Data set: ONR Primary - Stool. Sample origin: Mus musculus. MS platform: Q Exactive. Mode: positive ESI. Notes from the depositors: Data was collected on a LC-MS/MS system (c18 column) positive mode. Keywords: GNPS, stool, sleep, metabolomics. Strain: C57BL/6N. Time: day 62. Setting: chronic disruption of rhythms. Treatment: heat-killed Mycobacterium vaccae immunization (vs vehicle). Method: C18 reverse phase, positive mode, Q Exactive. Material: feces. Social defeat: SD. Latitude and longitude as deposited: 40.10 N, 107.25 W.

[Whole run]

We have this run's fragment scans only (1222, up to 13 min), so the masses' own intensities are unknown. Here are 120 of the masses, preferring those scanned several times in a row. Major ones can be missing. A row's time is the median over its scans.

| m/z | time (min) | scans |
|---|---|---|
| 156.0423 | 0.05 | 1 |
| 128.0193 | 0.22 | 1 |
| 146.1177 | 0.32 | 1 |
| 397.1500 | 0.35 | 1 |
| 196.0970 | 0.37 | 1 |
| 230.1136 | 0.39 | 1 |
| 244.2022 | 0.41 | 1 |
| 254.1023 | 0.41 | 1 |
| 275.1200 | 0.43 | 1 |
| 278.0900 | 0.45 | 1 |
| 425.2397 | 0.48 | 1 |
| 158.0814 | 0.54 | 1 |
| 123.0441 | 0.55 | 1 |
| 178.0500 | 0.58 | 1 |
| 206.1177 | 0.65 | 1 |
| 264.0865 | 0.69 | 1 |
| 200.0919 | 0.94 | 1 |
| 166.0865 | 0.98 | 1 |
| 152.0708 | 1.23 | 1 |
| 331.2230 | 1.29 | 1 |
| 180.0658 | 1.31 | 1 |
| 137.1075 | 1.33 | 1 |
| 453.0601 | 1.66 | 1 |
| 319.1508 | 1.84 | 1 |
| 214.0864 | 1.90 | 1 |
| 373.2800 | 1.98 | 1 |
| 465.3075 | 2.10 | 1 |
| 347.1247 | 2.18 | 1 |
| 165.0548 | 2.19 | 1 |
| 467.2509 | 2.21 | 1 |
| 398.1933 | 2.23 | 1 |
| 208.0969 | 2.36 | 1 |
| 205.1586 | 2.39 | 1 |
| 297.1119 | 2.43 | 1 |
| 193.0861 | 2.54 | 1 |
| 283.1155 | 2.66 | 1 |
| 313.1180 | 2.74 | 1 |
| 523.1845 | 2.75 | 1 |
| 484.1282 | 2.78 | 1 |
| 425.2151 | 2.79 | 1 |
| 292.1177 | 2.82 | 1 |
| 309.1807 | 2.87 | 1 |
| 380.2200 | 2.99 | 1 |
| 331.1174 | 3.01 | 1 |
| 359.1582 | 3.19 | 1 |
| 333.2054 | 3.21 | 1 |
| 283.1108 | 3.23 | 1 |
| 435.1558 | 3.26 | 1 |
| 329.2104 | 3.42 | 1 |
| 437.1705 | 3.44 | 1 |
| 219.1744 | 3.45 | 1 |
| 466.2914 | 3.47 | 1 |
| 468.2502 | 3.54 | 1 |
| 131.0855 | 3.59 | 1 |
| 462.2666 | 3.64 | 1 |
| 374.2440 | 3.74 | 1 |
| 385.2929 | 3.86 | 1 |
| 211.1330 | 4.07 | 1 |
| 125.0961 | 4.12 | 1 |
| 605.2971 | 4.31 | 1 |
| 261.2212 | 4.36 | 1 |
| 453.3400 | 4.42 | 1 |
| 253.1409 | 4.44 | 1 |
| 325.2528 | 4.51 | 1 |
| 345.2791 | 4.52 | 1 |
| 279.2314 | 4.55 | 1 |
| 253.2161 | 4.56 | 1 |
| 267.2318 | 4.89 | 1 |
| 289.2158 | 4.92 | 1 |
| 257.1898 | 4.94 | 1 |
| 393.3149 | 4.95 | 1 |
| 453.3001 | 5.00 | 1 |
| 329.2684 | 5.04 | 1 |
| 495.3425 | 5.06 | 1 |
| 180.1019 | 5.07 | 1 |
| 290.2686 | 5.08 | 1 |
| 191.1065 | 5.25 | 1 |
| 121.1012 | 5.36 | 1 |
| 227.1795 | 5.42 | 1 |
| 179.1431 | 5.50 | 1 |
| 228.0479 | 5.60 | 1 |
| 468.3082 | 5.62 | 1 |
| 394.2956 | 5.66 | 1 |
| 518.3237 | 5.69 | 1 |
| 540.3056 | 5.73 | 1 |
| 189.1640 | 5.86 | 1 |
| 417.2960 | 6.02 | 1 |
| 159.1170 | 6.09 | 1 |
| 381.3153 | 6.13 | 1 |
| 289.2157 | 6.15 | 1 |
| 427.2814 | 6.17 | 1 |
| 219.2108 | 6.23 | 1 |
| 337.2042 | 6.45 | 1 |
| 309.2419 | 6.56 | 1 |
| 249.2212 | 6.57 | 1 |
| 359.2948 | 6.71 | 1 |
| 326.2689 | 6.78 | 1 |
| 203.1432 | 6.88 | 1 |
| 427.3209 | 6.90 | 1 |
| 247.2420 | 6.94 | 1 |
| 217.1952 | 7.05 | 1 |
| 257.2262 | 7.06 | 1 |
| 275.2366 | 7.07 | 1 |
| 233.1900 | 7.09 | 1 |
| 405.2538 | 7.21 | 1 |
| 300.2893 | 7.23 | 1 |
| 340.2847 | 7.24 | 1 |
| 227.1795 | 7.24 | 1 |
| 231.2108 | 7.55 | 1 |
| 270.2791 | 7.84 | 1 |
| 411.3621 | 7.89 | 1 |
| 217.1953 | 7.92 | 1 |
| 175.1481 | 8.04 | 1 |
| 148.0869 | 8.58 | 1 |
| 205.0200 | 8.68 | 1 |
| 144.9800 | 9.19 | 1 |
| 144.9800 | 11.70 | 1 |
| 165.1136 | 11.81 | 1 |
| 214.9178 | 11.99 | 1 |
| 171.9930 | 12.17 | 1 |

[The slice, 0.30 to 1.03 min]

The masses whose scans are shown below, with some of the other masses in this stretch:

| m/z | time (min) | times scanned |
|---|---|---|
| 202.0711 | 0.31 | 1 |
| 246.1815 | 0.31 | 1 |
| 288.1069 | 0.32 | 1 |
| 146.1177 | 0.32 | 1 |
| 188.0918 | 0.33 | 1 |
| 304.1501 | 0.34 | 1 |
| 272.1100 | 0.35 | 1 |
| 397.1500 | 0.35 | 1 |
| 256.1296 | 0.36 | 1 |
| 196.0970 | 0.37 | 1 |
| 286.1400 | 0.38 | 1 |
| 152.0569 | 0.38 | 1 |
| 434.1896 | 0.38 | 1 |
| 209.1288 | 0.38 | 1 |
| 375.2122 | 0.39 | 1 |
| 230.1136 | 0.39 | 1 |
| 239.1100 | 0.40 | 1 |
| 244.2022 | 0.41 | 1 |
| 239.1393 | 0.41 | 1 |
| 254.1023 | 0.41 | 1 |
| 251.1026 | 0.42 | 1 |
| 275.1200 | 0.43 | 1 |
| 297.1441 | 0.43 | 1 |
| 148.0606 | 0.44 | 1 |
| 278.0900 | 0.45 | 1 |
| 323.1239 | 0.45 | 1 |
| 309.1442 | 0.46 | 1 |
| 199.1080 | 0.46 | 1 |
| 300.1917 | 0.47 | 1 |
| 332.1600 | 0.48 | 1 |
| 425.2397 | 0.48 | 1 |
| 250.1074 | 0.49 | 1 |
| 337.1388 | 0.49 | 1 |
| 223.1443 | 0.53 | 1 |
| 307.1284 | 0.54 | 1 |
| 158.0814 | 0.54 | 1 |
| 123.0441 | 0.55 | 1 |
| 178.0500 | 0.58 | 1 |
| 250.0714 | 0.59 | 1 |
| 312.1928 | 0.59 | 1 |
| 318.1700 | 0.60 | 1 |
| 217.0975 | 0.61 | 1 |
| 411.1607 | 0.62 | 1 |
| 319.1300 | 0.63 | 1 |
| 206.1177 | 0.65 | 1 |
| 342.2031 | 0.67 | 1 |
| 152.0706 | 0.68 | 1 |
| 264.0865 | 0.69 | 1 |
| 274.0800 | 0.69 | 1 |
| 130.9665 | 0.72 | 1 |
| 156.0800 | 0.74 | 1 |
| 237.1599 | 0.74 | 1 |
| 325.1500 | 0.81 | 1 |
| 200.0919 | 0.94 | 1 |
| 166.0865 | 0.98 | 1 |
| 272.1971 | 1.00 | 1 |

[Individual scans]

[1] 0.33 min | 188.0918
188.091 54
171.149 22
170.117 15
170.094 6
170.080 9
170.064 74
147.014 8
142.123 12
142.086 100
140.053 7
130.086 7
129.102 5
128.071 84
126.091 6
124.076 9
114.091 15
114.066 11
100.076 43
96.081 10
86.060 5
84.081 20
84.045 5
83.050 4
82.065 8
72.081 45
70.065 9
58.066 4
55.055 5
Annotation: Likely formula C8H13NO4 ([M+H]+, ion C8H14NO4+).
Fragment ions: 55.055 C4H7+ | 58.066 C3H8N+ | 70.065 C4H8N+ | 72.081 C4H10N+ | 82.065 C5H8N+ | 83.050 C5H7O+ | 84.045 C4H6NO+ | 84.081 C5H10N+ | 86.060 C4H8NO+ | 96.081 C6H10N+ (loss of C2H4O4) | 100.076 C5H10NO+ (loss of C3H4O3) | 114.091 C6H12NO+ (loss of C2H2O3) | 124.076 C7H10NO+ (loss of CH2O2 + H2O) | 126.091 C7H12NO+ (loss of CH2O3) | 128.071 C6H10NO2+ (loss of C2H4O2) | 130.086 C6H12NO2+ (loss of C2H2O2) | 142.086 C7H12NO2+ (loss of CH2O2) | 188.091 precursor

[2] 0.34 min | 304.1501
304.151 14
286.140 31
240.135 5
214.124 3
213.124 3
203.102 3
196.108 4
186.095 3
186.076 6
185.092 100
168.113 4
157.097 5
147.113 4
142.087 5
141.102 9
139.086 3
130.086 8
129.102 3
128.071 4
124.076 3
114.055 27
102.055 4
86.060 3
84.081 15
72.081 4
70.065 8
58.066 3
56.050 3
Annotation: Likely Nicotianamine, NC(CCNC(CCN1CCC1C(=O)O)C(=O)O)C(=O)O (C12H21N3O6, [M+H]+). Likely class: Carboxylic acids and derivatives.
Candidates for C12H21N3O6 [M+H]+, with the chance of each: Nicotianamine, NC(CCNC(CCN1CCC1C(=O)O)C(=O)O)C(=O)O (0.74) | not listed (0.26)
Fragment ions: 70.065 C4H8N+ | 72.081 C4H10N+ | 84.081 C5H10N+ | 102.055 C4H8NO2+ | 114.055 C5H8NO2+ | 130.086 C6H12NO2+ | 141.102 C7H13N2O+ | 142.087 C7H12NO2+ | 147.113 C6H15N2O2+ | 157.097 C7H13N2O2+ | 185.092 C8H13N2O3+ | 186.076 C8H12NO4+ | 240.135 C11H18N3O3+ (loss of CH2O2 + H2O) | 286.140 C12H20N3O5+ (loss of H2O) | 304.151 precursor

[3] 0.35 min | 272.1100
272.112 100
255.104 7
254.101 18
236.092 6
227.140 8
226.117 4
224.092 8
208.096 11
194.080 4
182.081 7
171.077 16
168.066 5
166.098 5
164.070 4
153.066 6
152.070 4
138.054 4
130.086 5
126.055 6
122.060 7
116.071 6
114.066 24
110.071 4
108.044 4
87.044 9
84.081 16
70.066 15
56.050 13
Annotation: Composition C10H19NNaO6+; not identified further. Another ion of the same compound would help confirm this.
Fragment ions: 56.050 C3H6N+ | 70.066 C4H8N+ | 84.081 C5H10N+ | 87.044 C4H7O2+ | 108.044 C6H6NO+ | 122.060 C7H8NO+ | 126.055 C6H8NO2+ | 130.086 C6H12NO2+ | 138.054 C7H8NO2+ | 152.070 C8H10NO2+ | 164.070 C9H10NO2+ | 168.066 C8H10NO3+ | 182.081 C9H12NO3+ | 194.080 C8H13NNaO3+ (loss of C2H6O3) | 272.112 precursor

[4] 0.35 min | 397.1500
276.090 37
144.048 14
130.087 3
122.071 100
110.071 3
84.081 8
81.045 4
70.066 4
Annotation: Low-mass fragments fit 122.071 C6H8N3+, 84.081 C5H10N+. Tentative formulas, best first: C20H21N4O5+ 0.32. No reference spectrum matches.

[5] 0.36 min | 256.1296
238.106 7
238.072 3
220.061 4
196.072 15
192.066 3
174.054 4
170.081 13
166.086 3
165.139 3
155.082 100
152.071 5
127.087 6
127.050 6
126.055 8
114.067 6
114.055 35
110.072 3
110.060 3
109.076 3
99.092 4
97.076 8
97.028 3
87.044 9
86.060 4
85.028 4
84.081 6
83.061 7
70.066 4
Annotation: Tentative formulas, best first: C11H18N3O4+ 0.76. The first would be C11H17N3O4 as [M+H]+. Assuming C11H18N3O4+: fragments: 196.072 C8H10N3O3+, 174.054 C10H8NO2+, 170.081 C8H12NO3+, 155.082 C7H11N2O2+, 152.071 C8H10NO2+, 127.087 C6H11N2O+, 127.050 C5H7N2O2+, 126.055 C6H8NO2+, 114.067 C4H8N3O+, 114.055 C5H8NO2+, 97.076 C5H9N2+, 87.044 C4H7O2+, 86.060 C4H8NO+, 84.081 C5H10N+, 83.061 C4H7N2+. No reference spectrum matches.

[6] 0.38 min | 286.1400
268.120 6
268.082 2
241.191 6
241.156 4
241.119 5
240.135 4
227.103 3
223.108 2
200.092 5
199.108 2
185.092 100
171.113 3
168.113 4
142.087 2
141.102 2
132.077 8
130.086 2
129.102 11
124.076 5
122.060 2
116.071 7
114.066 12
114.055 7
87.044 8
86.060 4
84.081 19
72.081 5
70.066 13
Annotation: Elutes with scan 2, and the two masses fit one molecule, C12H21N3O6, as [M+H]+ there and [M+H-H2O]+ here. Without that clue: Tentative formulas, best first: C12H20N3O5+ 0.88. The first would be C12H19N3O5 as [M+H]+. Assuming C12H20N3O5+: fragments: 241.119 C11H17N2O4+, 240.135 C11H18N3O3+, 200.092 C9H14NO4+, 185.092 C8H13N2O3+, 132.077 C4H10N3O2+, 129.102 C6H13N2O+, 124.076 C7H10NO+, 116.071 C5H10NO2+, 114.066 C4H8N3O+, 114.055 C5H8NO2+, 87.044 C4H7O2+, 86.060 C4H8NO+, 84.081 C5H10N+, 72.081 C4H10N+, 70.066 C4H8N+. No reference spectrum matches.

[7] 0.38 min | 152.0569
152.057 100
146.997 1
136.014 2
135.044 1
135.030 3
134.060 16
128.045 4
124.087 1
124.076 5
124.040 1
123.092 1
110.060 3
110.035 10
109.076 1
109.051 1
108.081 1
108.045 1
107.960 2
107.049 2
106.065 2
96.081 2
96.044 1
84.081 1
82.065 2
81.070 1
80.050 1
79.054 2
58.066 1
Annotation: Composition C5H6N5O+; not identified further.

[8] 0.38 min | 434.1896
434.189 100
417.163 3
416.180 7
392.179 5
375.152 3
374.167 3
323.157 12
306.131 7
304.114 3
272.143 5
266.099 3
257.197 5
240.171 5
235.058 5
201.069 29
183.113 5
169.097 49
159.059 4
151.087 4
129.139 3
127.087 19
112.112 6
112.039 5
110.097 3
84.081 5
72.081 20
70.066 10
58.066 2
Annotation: Likely formula C17H31N5O4S2 ([M+H]+, ion C17H32N5O4S2+). Likely class: Carboxylic acids and derivatives.
Fragment ions: 58.066 C3H8N+ | 70.066 C4H8N+ | 72.081 C4H10N+ | 84.081 C5H10N+ | 110.097 C7H12N+ | 112.039 C5H6NO2+ | 112.112 C7H14N+ | 127.087 C6H11N2O+ | 129.139 C7H17N2+ | 151.087 C8H11N2O+ | 159.059 C6H11N2OS+ | 169.097 C8H13N2O2+ | 183.113 C9H15N2O2+ | 240.171 C12H22N3O2+ | 257.197 C12H25N4O2+ | 266.099 C9H20N3O2S2+ | 272.143 C12H22N3O2S+ | 304.114 C12H22N3O2S2+ | 306.131 C12H24N3O2S2+ | 323.157 C12H27N4O2S2+ | 374.167 C15H28N5O2S2+ (loss of C2H4O2) | 375.152 C15H27N4O3S2+ (loss of C2H5NO) | 392.179 C15H30N5O3S2+ (loss of C2H2O) | 416.180 C17H30N5O3S2+ (loss of H2O) | 417.163 C17H29N4O4S2+ (loss of NH3) | 434.189 precursor

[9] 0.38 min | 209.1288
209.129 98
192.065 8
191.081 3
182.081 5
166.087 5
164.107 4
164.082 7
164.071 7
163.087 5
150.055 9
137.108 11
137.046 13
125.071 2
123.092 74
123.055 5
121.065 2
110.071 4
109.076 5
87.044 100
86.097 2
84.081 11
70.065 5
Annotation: Ion formula probably C11H17N2O2+.
Fragment ions: 70.065 C4H8N+ | 84.081 C5H10N+ | 87.044 C4H7O2+ | 109.076 C6H9N2+ | 123.055 C6H7N2O+ (loss of C5H10O) | 123.092 C7H11N2+ (loss of C4H6O2) | 137.108 C8H13N2+ (loss of C3H4O2) | 150.055 C8H8NO2+ (loss of C3H9N) | 163.087 C9H11N2O+ (loss of C2H6O) | 164.071 C9H10NO2+ (loss of C2H7N) | 164.107 C10H14NO+ (loss of CH3NO) | 166.087 C9H12NO2+ (loss of C2H5N) | 209.129 precursor

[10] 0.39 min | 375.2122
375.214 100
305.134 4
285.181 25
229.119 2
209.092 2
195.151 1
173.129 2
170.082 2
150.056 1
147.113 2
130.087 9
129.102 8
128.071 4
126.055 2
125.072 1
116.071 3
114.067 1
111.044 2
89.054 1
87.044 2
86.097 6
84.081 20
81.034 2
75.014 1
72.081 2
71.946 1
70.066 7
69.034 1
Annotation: Ion formula probably C17H31N2O7+. Another ion of the same compound would help confirm this.
Fragment ions: 69.034 C4H5O+ | 70.066 C4H8N+ | 72.081 C4H10N+ | 81.034 C5H5O+ | 84.081 C5H10N+ | 86.097 C5H12N+ | 87.044 C4H7O2+ | 111.044 C6H7O2+ | 116.071 C5H10NO2+ | 125.072 C6H9N2O+ | 126.055 C6H8NO2+ | 128.071 C6H10NO2+ | 129.102 C6H13N2O+ | 130.087 C6H12NO2+ | 147.113 C6H15N2O2+ | 150.056 C8H8NO2+ | 170.082 C8H12NO3+ | 173.129 C8H17N2O2+ | 229.119 C10H17N2O4+ | 285.181 C14H25N2O4+ (loss of C3H6O3) | 305.134 C12H21N2O7+ (loss of C5H10) | 375.214 precursor

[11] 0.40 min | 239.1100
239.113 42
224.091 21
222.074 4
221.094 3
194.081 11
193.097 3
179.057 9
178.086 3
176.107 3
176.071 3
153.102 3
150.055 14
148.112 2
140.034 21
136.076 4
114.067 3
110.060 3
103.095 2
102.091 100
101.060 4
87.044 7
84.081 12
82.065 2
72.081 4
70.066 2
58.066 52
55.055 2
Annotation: Low-mass fragments fit 102.091 C5H12NO+, 87.044 C4H7O2+, 84.081 C5H10N+. Formula: undetermined. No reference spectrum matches.

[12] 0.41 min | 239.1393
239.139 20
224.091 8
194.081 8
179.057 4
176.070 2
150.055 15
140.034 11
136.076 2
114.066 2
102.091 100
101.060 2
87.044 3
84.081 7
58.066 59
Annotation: Likely formula C12H18N2O3 ([M+H]+, ion C12H19N2O3+). This scan alone may not settle the call.
Fragment ions: 58.066 C3H8N+ | 84.081 C5H10N+ | 102.091 C5H12NO+ | 140.034 C6H6NO3+ (loss of C6H13N) | 150.055 C8H8NO2+ (loss of C4H11NO) | 194.081 C10H12NO3+ (loss of C2H7N) | 239.139 precursor

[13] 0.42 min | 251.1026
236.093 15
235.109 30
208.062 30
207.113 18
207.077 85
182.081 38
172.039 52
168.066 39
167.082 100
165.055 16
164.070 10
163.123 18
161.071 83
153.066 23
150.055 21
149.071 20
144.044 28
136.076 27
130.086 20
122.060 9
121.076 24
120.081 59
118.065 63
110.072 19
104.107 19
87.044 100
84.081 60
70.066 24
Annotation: Ion formula probably C12H15N2O4+.
Fragment ions: 70.066 C4H8N+ | 84.081 C5H10N+ | 87.044 C4H7O2+ | 118.065 C8H8N+ | 120.081 C8H10N+ | 121.076 C7H9N2+ | 122.060 C7H8NO+ | 130.086 C6H12NO2+ | 136.076 C8H10NO+ | 144.044 C9H6NO+ | 149.071 C8H9N2O+ | 150.055 C8H8NO2+ | 153.066 C7H9N2O2+ (loss of C5H6O2) | 161.071 C9H9N2O+ (loss of C3H6O3) | 163.123 C10H15N2+ (loss of C2O4) | 164.070 C9H10NO2+ (loss of C3H5NO2) | 165.055 C9H9O3+ (loss of C3H6N2O) | 167.082 C8H11N2O2+ (loss of C4H4O2) | 168.066 C8H10NO3+ (loss of C4H5NO) | 172.039 C10H6NO2+ | 182.081 C9H12NO3+ (loss of C3H3NO) | 207.077 C10H11N2O3+ (loss of C2H4O) | 207.113 C11H15N2O2+ (loss of CO2) | 208.062 C10H10NO4+ (loss of C2H5N)

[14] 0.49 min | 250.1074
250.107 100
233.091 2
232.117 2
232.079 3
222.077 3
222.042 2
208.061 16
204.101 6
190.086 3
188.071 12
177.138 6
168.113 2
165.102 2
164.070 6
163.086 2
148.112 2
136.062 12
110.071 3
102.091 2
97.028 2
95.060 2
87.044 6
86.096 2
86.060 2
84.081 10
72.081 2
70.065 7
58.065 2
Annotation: Ion formula probably C13H16NO4+.
Fragment ions: 58.065 C3H8N+ | 70.065 C4H8N+ | 72.081 C4H10N+ | 84.081 C5H10N+ | 86.060 C4H8NO+ | 86.096 C5H12N+ | 87.044 C4H7O2+ | 97.028 C5H5O2+ | 102.091 C5H12NO+ | 148.112 C10H14N+ | 164.070 C9H10NO2+ (loss of C4H6O2) | 188.071 C11H10NO2+ (loss of C2H6O2) | 190.086 C11H12NO2+ (loss of C2H4O2) | 208.061 C10H10NO4+ (loss of C3H6) | 222.077 C11H12NO4+ (loss of C2H4) | 250.107 precursor

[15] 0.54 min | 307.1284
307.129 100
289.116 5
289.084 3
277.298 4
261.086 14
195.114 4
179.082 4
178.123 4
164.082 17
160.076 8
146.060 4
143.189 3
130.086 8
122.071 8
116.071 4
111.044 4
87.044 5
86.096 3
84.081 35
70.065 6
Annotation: Ion formula probably C15H19N2O5+. Another ion of the same compound would help confirm this.
Fragment ions: 70.065 C4H8N+ | 84.081 C5H10N+ | 86.096 C5H12N+ | 87.044 C4H7O2+ | 111.044 C6H7O2+ | 116.071 C5H10NO2+ | 130.086 C6H12NO2+ | 146.060 C9H8NO+ | 160.076 C10H10NO+ | 178.123 C11H16NO+ | 179.082 C9H11N2O2+ | 307.129 precursor

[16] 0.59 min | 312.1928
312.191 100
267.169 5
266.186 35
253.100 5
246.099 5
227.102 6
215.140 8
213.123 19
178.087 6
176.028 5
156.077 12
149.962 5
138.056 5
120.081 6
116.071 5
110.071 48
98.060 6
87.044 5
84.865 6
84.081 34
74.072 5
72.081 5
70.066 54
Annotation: Low-mass fragments fit 120.081 C8H10N+, 116.071 C5H10NO2+, 110.071 C5H8N3+, 87.044 C4H7O2+, 84.081 C5H10N+, 74.072 C2H8N3+, 72.081 C4H10N+, 70.066 C4H8N+. Tentative formulas, best first: C15H26N3O4+ 0.33. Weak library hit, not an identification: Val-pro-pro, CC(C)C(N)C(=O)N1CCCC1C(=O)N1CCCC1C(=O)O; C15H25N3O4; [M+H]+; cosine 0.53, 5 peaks.

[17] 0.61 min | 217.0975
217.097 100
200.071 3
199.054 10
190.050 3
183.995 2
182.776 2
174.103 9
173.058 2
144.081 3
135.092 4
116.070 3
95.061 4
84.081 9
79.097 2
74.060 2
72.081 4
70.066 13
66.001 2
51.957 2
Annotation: Ion formula probably C12H13N2O2+.

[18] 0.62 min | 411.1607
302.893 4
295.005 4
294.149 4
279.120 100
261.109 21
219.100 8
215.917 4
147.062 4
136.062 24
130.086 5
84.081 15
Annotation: Losses from the precursor: C5H8O4 to 279.120. Low-mass fragments fit 136.062 C5H6N5+, 84.081 C5H10N+. Formula: undetermined. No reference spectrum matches.

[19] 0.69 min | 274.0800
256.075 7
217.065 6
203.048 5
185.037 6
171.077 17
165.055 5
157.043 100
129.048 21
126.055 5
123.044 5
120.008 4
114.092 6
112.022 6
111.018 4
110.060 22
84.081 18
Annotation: Low-mass fragments fit 126.055 C6H8NO2+, 110.060 C6H8NO+, 84.081 C5H10N+. Formula: undetermined. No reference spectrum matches.

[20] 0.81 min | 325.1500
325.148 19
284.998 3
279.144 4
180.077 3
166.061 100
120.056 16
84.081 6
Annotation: Low-mass fragments fit 120.056 C6H6N3+, 84.081 C5H10N+. Tentative formulas, best first: C14H21N4O5+ 0.22. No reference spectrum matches.

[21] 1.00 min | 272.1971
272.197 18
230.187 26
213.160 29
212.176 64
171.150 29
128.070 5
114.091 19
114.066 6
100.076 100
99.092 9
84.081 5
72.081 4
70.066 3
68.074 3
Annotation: Tentatively N-[4-[3-acetamidopropyl(acetyl)amino]butyl]acetamide, CC(=O)NCCCCN(CCCNC(C)=O)C(C)=O (C13H25N3O3, [M+H]+). Likely class: Carboxylic acids and derivatives.
Candidates for C13H25N3O3 [M+H]+, with the chance of each: N-[4-[3-acetamidopropyl(acetyl)amino]butyl]acetamide, CC(=O)NCCCCN(CCCNC(C)=O)C(C)=O (0.56) | not listed (0.44)
Fragment ions: 72.081 C4H10N+ | 84.081 C5H10N+ | 99.092 C5H11N2+ | 100.076 C5H10NO+ | 114.066 C4H8N3O+ | 114.091 C6H12NO+ | 128.070 C6H10NO2+ | 171.150 C9H19N2O+ | 212.176 C11H22N3O+ (loss of C2H4O2) | 213.160 C11H21N2O2+ (loss of C2H5NO) | 230.187 C11H24N3O2+ (loss of C2H2O) | 272.197 precursor

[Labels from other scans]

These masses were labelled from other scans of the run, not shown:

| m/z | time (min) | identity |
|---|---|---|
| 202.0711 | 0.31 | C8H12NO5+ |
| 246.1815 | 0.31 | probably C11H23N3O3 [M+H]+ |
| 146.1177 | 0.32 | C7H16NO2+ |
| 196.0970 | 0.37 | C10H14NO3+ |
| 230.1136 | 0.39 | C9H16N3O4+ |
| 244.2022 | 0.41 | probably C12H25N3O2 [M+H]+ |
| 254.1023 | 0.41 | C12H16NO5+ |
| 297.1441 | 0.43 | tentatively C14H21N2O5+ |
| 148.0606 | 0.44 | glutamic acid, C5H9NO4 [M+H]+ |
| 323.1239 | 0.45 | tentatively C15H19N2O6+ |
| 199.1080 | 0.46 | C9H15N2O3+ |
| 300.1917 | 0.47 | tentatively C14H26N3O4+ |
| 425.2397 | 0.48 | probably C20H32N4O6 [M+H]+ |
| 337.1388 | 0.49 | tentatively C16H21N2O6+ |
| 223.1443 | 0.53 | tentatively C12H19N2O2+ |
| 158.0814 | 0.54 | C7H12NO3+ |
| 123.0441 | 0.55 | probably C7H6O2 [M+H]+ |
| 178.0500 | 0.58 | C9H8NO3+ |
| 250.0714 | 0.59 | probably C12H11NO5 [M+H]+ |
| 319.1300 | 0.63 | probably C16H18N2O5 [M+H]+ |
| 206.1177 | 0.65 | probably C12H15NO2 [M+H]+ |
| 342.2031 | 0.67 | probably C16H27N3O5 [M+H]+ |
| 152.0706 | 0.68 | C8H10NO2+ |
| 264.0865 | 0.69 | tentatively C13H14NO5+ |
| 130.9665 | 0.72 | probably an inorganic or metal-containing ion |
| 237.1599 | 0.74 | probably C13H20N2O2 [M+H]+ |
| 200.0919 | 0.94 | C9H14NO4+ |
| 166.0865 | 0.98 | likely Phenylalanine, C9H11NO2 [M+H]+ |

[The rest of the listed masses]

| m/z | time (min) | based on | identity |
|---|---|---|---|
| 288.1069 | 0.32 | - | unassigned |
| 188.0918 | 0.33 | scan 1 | probably C8H13NO4 [M+H]+ |
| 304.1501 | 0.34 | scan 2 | likely Nicotianamine, C12H21N3O6 [M+H]+ |
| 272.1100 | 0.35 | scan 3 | probably C10H19NNaO6+ |
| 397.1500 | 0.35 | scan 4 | unassigned |
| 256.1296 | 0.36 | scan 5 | unassigned |
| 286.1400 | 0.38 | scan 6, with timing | probably [M+H-H2O]+ of the molecule that gives 304.1501 (likely Nicotianamine) |
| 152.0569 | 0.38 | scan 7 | probably C5H6N5O+ |
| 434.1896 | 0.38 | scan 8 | probably C17H31N5O4S2 [M+H]+ |
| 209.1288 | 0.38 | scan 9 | tentatively C11H17N2O2+ |
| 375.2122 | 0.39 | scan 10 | tentatively C17H31N2O7+ |
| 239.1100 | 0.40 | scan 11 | unassigned |
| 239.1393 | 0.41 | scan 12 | probably C12H18N2O3 [M+H]+ |
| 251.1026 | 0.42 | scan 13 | tentatively C12H15N2O4+ |
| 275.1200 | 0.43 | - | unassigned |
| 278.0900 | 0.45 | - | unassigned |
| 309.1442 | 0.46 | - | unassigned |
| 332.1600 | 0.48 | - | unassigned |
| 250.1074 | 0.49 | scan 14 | tentatively C13H16NO4+ |
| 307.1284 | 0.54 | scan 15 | tentatively C15H19N2O5+ |
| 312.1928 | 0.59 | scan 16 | unassigned |
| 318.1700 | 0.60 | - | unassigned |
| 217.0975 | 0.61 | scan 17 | tentatively C12H13N2O2+ |
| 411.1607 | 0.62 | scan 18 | unassigned |
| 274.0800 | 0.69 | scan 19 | unassigned |
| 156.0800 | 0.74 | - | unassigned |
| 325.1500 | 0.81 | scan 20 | unassigned |
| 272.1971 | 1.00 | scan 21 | tentatively N-[4-[3-acetamidopropyl(acetyl)amino]butyl]acetamide, C13H25N3O3 [M+H]+ |

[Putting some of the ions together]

- At 0.34 min, 2 masses probably come from one molecule, likely Nicotianamine (C12H21N3O6): 304.1501 [M+H]+ and 286.1400 [M+H-H2O]+.